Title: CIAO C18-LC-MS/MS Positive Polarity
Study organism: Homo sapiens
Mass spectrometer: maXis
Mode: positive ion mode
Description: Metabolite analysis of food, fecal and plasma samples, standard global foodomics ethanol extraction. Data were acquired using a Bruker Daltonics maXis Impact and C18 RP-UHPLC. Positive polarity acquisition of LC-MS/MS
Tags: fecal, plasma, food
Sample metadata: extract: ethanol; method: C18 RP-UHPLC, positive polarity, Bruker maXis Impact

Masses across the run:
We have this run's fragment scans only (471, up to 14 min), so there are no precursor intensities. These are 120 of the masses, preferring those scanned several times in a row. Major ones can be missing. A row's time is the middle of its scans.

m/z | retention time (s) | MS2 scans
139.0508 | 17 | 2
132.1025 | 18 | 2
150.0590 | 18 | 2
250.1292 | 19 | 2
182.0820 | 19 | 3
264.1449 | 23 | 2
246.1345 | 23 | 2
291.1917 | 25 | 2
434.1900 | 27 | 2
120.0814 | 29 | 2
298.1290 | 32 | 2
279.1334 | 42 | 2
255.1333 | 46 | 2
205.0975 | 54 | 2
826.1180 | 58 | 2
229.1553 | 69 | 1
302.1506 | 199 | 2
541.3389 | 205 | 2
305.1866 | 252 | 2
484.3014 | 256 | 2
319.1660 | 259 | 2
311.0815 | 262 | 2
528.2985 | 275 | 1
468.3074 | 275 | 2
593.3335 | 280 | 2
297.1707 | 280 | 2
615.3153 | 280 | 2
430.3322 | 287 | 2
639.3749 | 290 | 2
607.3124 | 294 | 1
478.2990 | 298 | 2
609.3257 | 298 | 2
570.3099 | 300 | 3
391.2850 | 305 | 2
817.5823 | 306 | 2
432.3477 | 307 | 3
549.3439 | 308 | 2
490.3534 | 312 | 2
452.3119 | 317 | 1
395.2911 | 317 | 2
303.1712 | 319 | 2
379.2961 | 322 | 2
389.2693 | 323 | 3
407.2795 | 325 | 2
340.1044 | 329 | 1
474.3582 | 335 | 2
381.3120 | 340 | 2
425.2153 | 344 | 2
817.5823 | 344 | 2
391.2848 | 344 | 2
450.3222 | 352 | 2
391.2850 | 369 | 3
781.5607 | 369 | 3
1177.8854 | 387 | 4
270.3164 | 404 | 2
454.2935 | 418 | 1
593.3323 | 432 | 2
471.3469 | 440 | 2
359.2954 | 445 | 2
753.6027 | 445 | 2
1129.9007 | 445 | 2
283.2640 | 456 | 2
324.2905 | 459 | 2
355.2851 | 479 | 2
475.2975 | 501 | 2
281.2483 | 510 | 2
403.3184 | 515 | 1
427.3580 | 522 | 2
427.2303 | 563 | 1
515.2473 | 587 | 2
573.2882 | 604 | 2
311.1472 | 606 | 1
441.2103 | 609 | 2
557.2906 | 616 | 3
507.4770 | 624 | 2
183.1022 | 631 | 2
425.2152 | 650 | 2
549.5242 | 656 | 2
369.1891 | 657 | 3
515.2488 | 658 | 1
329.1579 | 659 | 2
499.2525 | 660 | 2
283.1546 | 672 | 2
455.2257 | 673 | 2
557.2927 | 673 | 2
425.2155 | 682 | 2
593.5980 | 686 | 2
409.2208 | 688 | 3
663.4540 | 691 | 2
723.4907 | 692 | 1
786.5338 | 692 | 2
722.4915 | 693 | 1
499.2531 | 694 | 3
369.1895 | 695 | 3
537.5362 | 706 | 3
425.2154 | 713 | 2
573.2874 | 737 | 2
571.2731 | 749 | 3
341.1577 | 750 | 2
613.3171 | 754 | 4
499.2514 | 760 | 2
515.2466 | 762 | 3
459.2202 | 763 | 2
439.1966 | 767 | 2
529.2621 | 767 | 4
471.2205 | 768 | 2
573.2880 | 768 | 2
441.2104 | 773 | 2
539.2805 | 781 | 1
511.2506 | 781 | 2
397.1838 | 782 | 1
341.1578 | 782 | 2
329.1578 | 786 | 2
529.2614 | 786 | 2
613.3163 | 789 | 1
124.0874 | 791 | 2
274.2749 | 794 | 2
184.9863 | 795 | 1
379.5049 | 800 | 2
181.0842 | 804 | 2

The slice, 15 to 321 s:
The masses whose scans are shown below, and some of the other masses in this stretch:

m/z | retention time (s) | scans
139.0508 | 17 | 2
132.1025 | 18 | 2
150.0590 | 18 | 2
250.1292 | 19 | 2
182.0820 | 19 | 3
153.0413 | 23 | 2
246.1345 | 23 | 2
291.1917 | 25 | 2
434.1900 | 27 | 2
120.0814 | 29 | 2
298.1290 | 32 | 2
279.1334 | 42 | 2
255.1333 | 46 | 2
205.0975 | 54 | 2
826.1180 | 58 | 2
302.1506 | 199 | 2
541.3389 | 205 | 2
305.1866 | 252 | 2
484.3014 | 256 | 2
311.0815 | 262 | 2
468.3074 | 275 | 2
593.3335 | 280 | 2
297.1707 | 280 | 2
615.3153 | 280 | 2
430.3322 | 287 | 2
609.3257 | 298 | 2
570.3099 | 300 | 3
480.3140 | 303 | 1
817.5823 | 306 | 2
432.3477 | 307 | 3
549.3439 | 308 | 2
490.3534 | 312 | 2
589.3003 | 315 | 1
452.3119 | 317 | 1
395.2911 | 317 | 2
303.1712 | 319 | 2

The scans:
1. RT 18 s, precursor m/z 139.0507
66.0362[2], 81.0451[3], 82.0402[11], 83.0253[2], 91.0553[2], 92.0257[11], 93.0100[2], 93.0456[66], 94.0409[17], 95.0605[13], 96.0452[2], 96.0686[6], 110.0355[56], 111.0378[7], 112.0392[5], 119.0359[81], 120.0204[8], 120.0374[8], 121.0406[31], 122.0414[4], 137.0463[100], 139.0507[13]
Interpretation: [M+H]+ of C6H6N2O2, probably Urocanic acid, O=C(O)C=Cc1cnc[nH]1.

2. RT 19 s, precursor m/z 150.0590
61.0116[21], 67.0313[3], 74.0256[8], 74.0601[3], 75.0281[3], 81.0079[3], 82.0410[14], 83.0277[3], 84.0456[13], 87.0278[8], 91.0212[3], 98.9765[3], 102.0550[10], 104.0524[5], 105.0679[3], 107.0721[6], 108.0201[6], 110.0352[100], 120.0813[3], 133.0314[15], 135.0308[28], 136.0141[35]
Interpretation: Ion formula probably C5H12NO2S+. Some main peaks are unassigned, so the spectrum may be mixed.

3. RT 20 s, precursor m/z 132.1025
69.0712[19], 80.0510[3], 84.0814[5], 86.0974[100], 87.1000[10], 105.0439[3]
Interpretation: [M+H]+ of C6H13NO2; a weak lead is Leucine, CC(C)CC(N)C(=O)O or something close to it. (p = 0.61). Class: Carboxylic acids and derivatives.
Peak formulas, by exact mass:
- 69.0712 = C5H9+ (CH5NO2 lost)
- 84.0814 = C5H10N+ (CH4O2 lost)
- 86.0974 = C5H12N+ (CH2O2 lost)

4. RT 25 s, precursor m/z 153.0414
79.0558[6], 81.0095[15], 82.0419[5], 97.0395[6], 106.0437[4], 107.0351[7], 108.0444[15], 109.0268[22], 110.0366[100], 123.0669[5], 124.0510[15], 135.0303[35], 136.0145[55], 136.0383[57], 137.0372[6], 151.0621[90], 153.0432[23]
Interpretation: C5H5N4O2+; most likely C5H4N4O2 as [M+H]+. No structure assigned.

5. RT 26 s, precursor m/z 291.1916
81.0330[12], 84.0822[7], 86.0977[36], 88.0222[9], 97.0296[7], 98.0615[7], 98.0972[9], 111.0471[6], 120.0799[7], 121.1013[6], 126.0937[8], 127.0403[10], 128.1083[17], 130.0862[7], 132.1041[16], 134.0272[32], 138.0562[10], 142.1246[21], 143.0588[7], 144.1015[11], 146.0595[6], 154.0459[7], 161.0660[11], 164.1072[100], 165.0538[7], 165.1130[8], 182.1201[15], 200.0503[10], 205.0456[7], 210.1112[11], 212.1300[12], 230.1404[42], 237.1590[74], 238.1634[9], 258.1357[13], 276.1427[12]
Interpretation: Formula candidates: C13H27N2O5+ 0.34. Low-mass fragments fit 128.1083 C7H14NO+, 98.0972 C6H12N+, 86.0977 C5H12N+. Commonly read as 86.0977 (leucine or isoleucine immonium), though other structures fit.

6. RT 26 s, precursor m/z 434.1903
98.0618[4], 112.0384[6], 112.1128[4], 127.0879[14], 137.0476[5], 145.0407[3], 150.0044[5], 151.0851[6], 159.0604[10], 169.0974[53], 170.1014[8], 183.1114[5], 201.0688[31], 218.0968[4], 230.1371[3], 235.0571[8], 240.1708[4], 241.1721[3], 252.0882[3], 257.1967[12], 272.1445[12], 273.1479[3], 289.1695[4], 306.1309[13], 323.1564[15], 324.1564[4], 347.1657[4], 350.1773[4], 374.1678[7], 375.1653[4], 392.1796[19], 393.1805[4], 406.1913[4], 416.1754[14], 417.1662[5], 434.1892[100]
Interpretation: C17H32N5O4S2+; most likely C17H31N5O4S2 as [M+H]+. No structure assigned. (p = 0.81).
Peak formulas, by exact mass:
- 112.1128 = C7H14N+
- 127.0879 = C6H11N2O+
- 145.0407 = C8H5N2O+
- 159.0604 = C6H11N2OS+
- 169.0974 = C8H13N2O2+
- 201.0688 = C6H11N5OS+•
- 235.0571 = C8H15N2O2S2+ (C9H17N3O2 lost)
- 240.1708 = C12H22N3O2+ (C5H10N2O2S2 lost)
- 241.1721 = C16H21N2+
- 252.0882 = C13H18NS2+ (C4H14N4O4 lost)
- 257.1967 = C12H25N4O2+ (C5H7NO2S2 lost)
- 272.1445 = C12H22N3O2S+ (C5H10N2O2S lost)
- 289.1695 = C12H25N4O2S+ (C5H7NO2S lost)
- 306.1309 = C12H24N3O2S2+ (C5H8N2O2 lost)
- 323.1564 = C15H23N4O2S+
- 324.1564 = C16H26N3S2+ (CH6N2O4 lost)
- 374.1678 = C15H28N5O2S2+ (C2H4O2 lost)
- 392.1796 = C15H30N5O3S2+ (C2H2O lost)
- 417.1662 = C17H29N4O4S2+ (NH3 lost)
- 434.1892 = precursor

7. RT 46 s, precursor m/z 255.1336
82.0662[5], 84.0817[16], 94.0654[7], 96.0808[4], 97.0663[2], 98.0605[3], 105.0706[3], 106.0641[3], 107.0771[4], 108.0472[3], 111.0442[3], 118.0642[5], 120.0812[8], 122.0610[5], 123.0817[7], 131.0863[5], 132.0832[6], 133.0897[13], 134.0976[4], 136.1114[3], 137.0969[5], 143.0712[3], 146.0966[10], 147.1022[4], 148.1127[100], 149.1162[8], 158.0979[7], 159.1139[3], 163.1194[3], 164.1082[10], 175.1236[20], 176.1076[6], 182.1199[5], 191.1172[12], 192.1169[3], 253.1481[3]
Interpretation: C12H19N2O4+; most likely C12H18N2O4 as [M+H]+. No structure assigned. (p = 0.87).
Peak formulas, by exact mass:
- 82.0662 = C5H8N+ (C7H11NO4 lost)
- 84.0817 = C5H10N+ (C7H9NO4 lost)
- 94.0654 = C6H8N+ (C6H11NO4 lost)
- 120.0812 = C8H10N+ (C4H9NO4 lost)
- 122.0610 = C7H8NO+ (C5H11NO3 lost)
- 131.0863 = C10H11+ (C2H8N2O4 lost)
- 133.0897 = C9H11N+•
- 134.0976 = C9H12N+ (C3H7NO4 lost)
- 137.0969 = C9H13O+ (C3H6N2O3 lost)
- 146.0966 = C10H12N+ (C2H7NO4 lost)
- 148.1127 = C10H14N+ (C2H5NO4 lost)
- 158.0979 = C11H12N+
- 164.1082 = C10H14NO+ (C2H5NO3 lost)
- 175.1236 = C11H15N2+ (CH4O4 lost)
- 176.1076 = C11H14NO+ (CH5NO3 lost)

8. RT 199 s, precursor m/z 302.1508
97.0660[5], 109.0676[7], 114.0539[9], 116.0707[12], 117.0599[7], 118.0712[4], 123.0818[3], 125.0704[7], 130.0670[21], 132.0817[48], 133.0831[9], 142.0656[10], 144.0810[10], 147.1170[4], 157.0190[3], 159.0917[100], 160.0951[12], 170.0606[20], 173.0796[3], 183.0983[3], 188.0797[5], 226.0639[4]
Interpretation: Likely trp-pro, NC(Cc1c[nH]c2ccccc12)C(=O)N1CCCC1C(=O)O or a close isomer (C16H19N3O3, [M+H]+). (p = 0.83). Class: Carboxylic acids and derivatives.
Peak formulas, by exact mass:
- 97.0660 = C6H9O+
- 116.0707 = C5H10NO2+ (C11H10N2O lost)
- 132.0817 = C9H10N+ (C7H10N2O3 lost)
- 142.0656 = C10H8N+ (C6H12N2O3 lost)
- 144.0810 = C10H10N+ (C6H10N2O3 lost)
- 147.1170 = C11H15+ (C5H5N3O3 lost)
- 159.0917 = C10H11N2+ (C6H9NO3 lost)
- 170.0606 = C11H8NO+ (C5H12N2O2 lost)

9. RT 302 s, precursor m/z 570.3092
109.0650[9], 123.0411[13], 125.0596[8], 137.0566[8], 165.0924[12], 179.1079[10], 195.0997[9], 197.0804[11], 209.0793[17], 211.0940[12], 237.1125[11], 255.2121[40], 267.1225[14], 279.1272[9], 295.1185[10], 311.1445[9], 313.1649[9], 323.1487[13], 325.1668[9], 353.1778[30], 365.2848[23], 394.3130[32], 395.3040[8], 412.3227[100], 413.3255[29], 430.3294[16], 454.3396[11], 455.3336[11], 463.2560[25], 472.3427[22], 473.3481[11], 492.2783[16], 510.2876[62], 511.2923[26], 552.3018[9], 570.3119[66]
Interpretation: C29H48NO8S+; most likely C29H47NO8S as [M+H]+. No structure assigned. (p = 0.87). Class: Steroids and steroid derivatives.
Peak formulas, by exact mass:
- 109.0650 = C7H9O+
- 125.0596 = C7H9O2+
- 165.0924 = C10H13O2+
- 179.1079 = C11H15O2+
- 255.2121 = C19H27+
- 279.1272 = C12H23O5S+
- 295.1185 = C15H19O6+
- 311.1445 = C23H19O+
- 323.1487 = C17H23O6+
- 325.1668 = C17H25O6+
- 353.1778 = C19H29O4S+
- 365.2848 = C26H37O+
- 394.3130 = C27H40NO+
- 395.3040 = C20H43O7+ (C9H5NOS lost)
- 412.3227 = C27H42NO2+ (C2H6O6S lost)
- 454.3396 = C26H48NO3S+ (C3O5 lost)
- 463.2560 = C26H39O5S+ (C3H9NO3 lost)
- 472.3427 = C29H46NO4+ (H2O4S lost)
- 492.2783 = C27H42NO5S+ (C2H6O3 lost)
- 510.2876 = C27H44NO6S+ (C2H4O2 lost)
- 552.3018 = C29H46NO7S+ (H2O lost)
- 570.3119 = precursor

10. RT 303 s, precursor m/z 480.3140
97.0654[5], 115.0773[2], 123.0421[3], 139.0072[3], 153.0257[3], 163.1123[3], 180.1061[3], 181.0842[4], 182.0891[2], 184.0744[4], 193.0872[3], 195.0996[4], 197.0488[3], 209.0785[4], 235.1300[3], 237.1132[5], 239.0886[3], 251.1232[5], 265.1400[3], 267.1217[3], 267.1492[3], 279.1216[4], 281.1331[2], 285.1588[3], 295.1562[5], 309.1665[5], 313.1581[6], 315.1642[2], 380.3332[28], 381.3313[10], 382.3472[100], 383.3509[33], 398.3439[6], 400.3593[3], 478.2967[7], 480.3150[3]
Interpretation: C27H46NO4S+; most likely C27H45NO4S as [M+H]+. No structure assigned. A better scan would help confirm this. (p = 0.71).
Peak formulas, by exact mass:
- 97.0654 = C6H9O+
- 380.3332 = C27H42N+
- 382.3472 = C27H44N+ (H2O4S lost)
- 398.3439 = C27H44NO+ (H2O3S lost)
- 480.3150 = precursor

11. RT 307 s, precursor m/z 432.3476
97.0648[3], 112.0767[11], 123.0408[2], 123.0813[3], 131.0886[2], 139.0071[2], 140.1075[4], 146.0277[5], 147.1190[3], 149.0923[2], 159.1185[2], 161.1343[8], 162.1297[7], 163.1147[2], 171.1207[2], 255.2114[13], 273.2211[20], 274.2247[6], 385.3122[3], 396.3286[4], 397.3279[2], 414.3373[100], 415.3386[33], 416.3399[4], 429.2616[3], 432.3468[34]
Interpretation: [M+H]+ of C27H45NO3; a weak lead is CC1CNC2C(C)C3C(CC4C5CCC6CC(O)CCC6(C)C5CCC43C)OC2(O)C1 or something close to it. (p = 0.51). Class: Steroids and steroid derivatives.
Peak formulas, by exact mass:
- 112.0767 = C6H10NO+
- 140.1075 = C8H14NO+
- 255.2114 = C19H27+ (C8H19NO3 lost)
- 273.2211 = C19H29O+ (C8H17NO2 lost)
- 396.3286 = C27H42NO+ (2 H2O lost)
- 414.3373 = C27H44NO2+ (H2O lost)
- 432.3468 = precursor
Candidates for C27H45NO3 [M+H]+, with the chance of each:
- CC1CNC2C(C)C3C(CC4C5CCC6CC(O)CCC6(C)C5CCC43C)OC2(O)C1 (0.35)
- CC1CNC2(CC1O)OC1CC3C4CCC5CC(O)CCC5(C)C4CCC3(C)C1C2C (0.06)
- Peimine, CC1CCC2N(C1)CC1C3CC4C(CC(O)C5CC(O)CCC54C)C3CCC1C2(C)O (0.03)
- something else (0.56)

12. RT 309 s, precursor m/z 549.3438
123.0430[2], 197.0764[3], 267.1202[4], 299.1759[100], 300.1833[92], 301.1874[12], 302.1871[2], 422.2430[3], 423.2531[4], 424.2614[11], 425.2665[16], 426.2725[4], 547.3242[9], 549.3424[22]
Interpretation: C32H45N4O4+; most likely C32H44N4O4 as [M+H]+. No structure assigned. (p = 0.88). Class: Tetrapyrroles and derivatives. A better scan would help confirm this.
Peak formulas, by exact mass:
- 299.1759 = C18H23N2O2+
- 300.1833 = C18H24N2O2+•
- 424.2614 = C25H34N3O3+ (C7H11NO lost)
- 549.3424 = precursor

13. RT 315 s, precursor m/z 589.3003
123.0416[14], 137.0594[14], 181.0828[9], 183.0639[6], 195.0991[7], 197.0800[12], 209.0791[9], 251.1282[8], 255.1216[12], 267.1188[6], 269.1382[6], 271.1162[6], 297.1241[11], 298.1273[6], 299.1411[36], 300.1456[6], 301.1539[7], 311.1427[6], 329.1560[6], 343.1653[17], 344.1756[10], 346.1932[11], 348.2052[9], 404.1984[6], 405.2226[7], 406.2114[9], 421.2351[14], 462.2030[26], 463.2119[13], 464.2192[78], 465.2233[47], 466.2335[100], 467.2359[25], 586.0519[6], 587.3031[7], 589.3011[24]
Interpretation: C33H41N4O6+; most likely C33H40N4O6 as [M+H]+. No structure assigned. (p = 0.72). Class: Tetrapyrroles and derivatives.
Peak formulas, by exact mass:
- 251.1282 = C14H19O4+
- 267.1188 = C21H15+
- 297.1241 = C17H17N2O3+
- 299.1411 = C17H19N2O3+
- 329.1560 = C23H21O2+
- 343.1653 = C19H23N2O4+
- 344.1756 = C22H22N3O+
- 346.1932 = C22H24N3O+
- 404.1984 = C24H26N3O3+ (C9H15NO3 lost)
- 405.2226 = C30H29O+ (C3H12N4O5 lost)
- 421.2351 = C22H33N2O6+ (C11H8N2 lost)
- 462.2030 = C26H28N3O5+ (C7H13NO lost)
- 463.2119 = C28H31O6+ (C5H10N4 lost)
- 464.2192 = C26H30N3O5+ (C7H11NO lost)
- 466.2335 = C26H32N3O5+ (C7H9NO lost)
- 589.3011 = precursor

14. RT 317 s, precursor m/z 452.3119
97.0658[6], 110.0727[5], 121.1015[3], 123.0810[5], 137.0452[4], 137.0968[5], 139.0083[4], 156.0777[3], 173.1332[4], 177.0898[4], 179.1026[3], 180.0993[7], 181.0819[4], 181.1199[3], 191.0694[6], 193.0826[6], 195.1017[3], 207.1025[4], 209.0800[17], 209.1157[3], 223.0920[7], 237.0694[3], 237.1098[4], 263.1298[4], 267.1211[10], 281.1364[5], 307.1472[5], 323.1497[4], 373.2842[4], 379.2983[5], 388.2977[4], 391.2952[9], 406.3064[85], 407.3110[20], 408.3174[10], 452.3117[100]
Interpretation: C24H42N3O5+; most likely C24H41N3O5 as [M+H]+. No structure assigned. A better scan would help confirm this. (p = 0.73).
Peak formulas, by exact mass:
- 97.0658 = C6H9O+
- 137.0968 = C9H13O+
- 173.1332 = C13H17+
- 180.0993 = C5H14N3O4+
- 193.0826 = C6H13N2O5+
- 207.1025 = C12H15O3+
- 263.1298 = C15H19O4+ (C9H23N3O lost)
- 267.1211 = C12H17N3O4+•
- 379.2983 = C22H39N2O3+ (C2H3NO2 lost)
- 388.2977 = C23H38N3O2+ (CH2O2 + H2O lost)
- 391.2952 = C23H39N2O3+ (CH3NO2 lost)
- 406.3064 = C23H40N3O3+ (CH2O2 lost)
- 452.3117 = precursor
Candidates for C24H41N3O5 [M+H]+, with the chance of each:
- O=C(O)CCCCCCCCCCCCCCCCC(=O)NC(Cc1cnc[nH]1)C(=O)O (in silico) (0.13)
- something else (0.87)

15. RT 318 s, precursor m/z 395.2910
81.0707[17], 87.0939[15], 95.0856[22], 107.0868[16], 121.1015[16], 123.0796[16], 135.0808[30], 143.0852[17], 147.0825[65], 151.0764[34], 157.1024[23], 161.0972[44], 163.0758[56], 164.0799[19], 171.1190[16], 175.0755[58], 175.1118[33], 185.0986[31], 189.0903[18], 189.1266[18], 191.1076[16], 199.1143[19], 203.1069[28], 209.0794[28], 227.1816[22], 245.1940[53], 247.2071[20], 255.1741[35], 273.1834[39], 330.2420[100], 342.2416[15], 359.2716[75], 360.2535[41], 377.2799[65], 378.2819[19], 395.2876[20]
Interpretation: Ion formula probably C22H39N2O4+. A better scan would help confirm this. (p = 0.78).
Peak formulas, by exact mass:
- 81.0707 = C6H9+
- 95.0856 = C7H11+
- 107.0868 = C8H11+
- 135.0808 = C9H11O+
- 143.0852 = C11H11+
- 151.0764 = C9H11O2+
- 157.1024 = C12H13+
- 161.0972 = C11H13O+
- 163.0758 = C10H11O2+
- 175.0755 = C11H11O2+
- 175.1118 = C12H15O+
- 191.1076 = C12H15O2+
- 203.1069 = C13H15O2+
- 247.2071 = C17H27O+ (C5H12N2O3 lost)
- 273.1834 = C13H25N2O4+ (C9H14 lost)
- 359.2716 = C22H35N2O2+ (2 H2O lost)
- 360.2535 = C22H34NO3+ (H2O + NH3 lost)
- 377.2799 = C22H37N2O3+ (H2O lost)
- 395.2876 = precursor

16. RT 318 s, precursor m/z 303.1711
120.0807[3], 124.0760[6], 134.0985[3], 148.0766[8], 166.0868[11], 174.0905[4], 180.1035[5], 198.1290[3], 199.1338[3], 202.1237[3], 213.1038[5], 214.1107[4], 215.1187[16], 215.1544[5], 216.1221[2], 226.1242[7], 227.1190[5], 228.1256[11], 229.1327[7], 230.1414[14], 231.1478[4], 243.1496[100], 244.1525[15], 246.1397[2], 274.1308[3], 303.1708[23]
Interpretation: [M+H]+ of C17H22N2O3; a weak lead is CCC1=C(C)C(=O)NC1=Cc1[nH]c(C)c(CCC(=O)O)c1C or something close to it. (p = 0.52). Class: Tetrapyrroles and derivatives.
Peak formulas, by exact mass:
- 124.0760 = C7H10NO+ (C10H13NO2 lost)
- 148.0766 = C9H10NO+ (C8H13NO2 lost)
- 166.0868 = C9H12NO2+ (C8H11NO lost)
- 180.1035 = C10H14NO2+ (C7H9NO lost)
- 213.1038 = C13H13N2O+ (C4H10O2 lost)
- 215.1187 = C13H15N2O+ (C4H8O2 lost)
- 215.1544 = C14H19N2+ (C3H4O3 lost)
- 226.1242 = C15H16NO+ (C2H7NO2 lost)
- 227.1190 = C14H15N2O+ (C3H8O2 lost)
- 228.1256 = C14H16N2O+•
- 230.1414 = C14H18N2O+•
- 243.1496 = C15H19N2O+ (C2H4O2 lost)
- 303.1708 = precursor
Candidates for C17H22N2O3 [M+H]+, with the chance of each:
- CCC1=C(C)C(=O)NC1=Cc1[nH]c(C)c(CCC(=O)O)c1C (0.20)
- CCC1=C(CC)C(=Cc2[nH]cc(CCC(=O)O)c2C)NC1=O (0.04)
- CCC1=C(C)C(=O)NC1=Cc1cc(C)c(CCCC(=O)O)[nH]1 (0.03)
- something else (0.73)

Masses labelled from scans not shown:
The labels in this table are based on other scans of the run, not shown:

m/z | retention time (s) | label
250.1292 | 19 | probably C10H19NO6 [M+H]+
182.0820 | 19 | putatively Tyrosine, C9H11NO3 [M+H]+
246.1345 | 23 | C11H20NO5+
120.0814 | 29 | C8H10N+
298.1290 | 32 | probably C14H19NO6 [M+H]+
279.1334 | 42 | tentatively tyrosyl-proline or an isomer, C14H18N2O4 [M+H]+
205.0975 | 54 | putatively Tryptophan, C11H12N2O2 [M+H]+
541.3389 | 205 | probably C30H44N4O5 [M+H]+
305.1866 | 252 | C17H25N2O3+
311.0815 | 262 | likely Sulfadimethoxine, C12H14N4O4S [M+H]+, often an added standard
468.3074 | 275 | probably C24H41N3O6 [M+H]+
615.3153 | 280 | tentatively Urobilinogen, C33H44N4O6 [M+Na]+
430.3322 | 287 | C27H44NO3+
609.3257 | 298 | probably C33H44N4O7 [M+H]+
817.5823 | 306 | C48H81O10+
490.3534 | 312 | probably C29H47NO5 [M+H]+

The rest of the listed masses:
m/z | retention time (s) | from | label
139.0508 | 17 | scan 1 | likely Urocanic acid, C6H6N2O2 [M+H]+
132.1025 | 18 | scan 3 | tentatively Leucine or an isomer, C6H13NO2 [M+H]+
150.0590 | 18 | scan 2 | tentatively C5H12NO2S+ (the spectrum may be mixed)
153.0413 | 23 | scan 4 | probably C5H4N4O2 [M+H]+
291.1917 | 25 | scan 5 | unassigned
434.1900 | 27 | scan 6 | probably C17H31N5O4S2 [M+H]+
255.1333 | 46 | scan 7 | probably C12H18N2O4 [M+H]+
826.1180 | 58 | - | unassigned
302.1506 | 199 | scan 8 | likely trp-pro or an isomer, C16H19N3O3 [M+H]+
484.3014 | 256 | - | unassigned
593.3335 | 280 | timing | probably [M+H]+ of the molecule that gives 615.3153 (tentatively Urobilinogen)
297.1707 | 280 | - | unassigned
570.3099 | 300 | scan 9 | probably C29H47NO8S [M+H]+
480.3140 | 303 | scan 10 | probably C27H45NO4S [M+H]+
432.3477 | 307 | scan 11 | tentatively CC1CNC2C(C)C3C(CC4C5CCC6CC(O)CCC6(C)C5CCC43C)OC2(O)C1 or an isomer, C27H45NO3 [M+H]+
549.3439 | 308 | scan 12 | probably C32H44N4O4 [M+H]+
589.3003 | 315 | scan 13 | probably C33H40N4O6 [M+H]+
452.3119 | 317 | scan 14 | probably C24H41N3O5 [M+H]+
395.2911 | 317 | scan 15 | tentatively C22H39N2O4+
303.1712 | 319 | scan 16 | tentatively CCC1=C(C)C(=O)NC1=Cc1[nH]c(C)c(CCC(=O)O)c1C or an isomer, C17H22N2O3 [M+H]+

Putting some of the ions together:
- At 280 s, 2 masses probably come from one molecule, tentatively Urobilinogen (C33H44N4O6): 615.3153 [M+Na]+ and 593.3335 [M+H]+.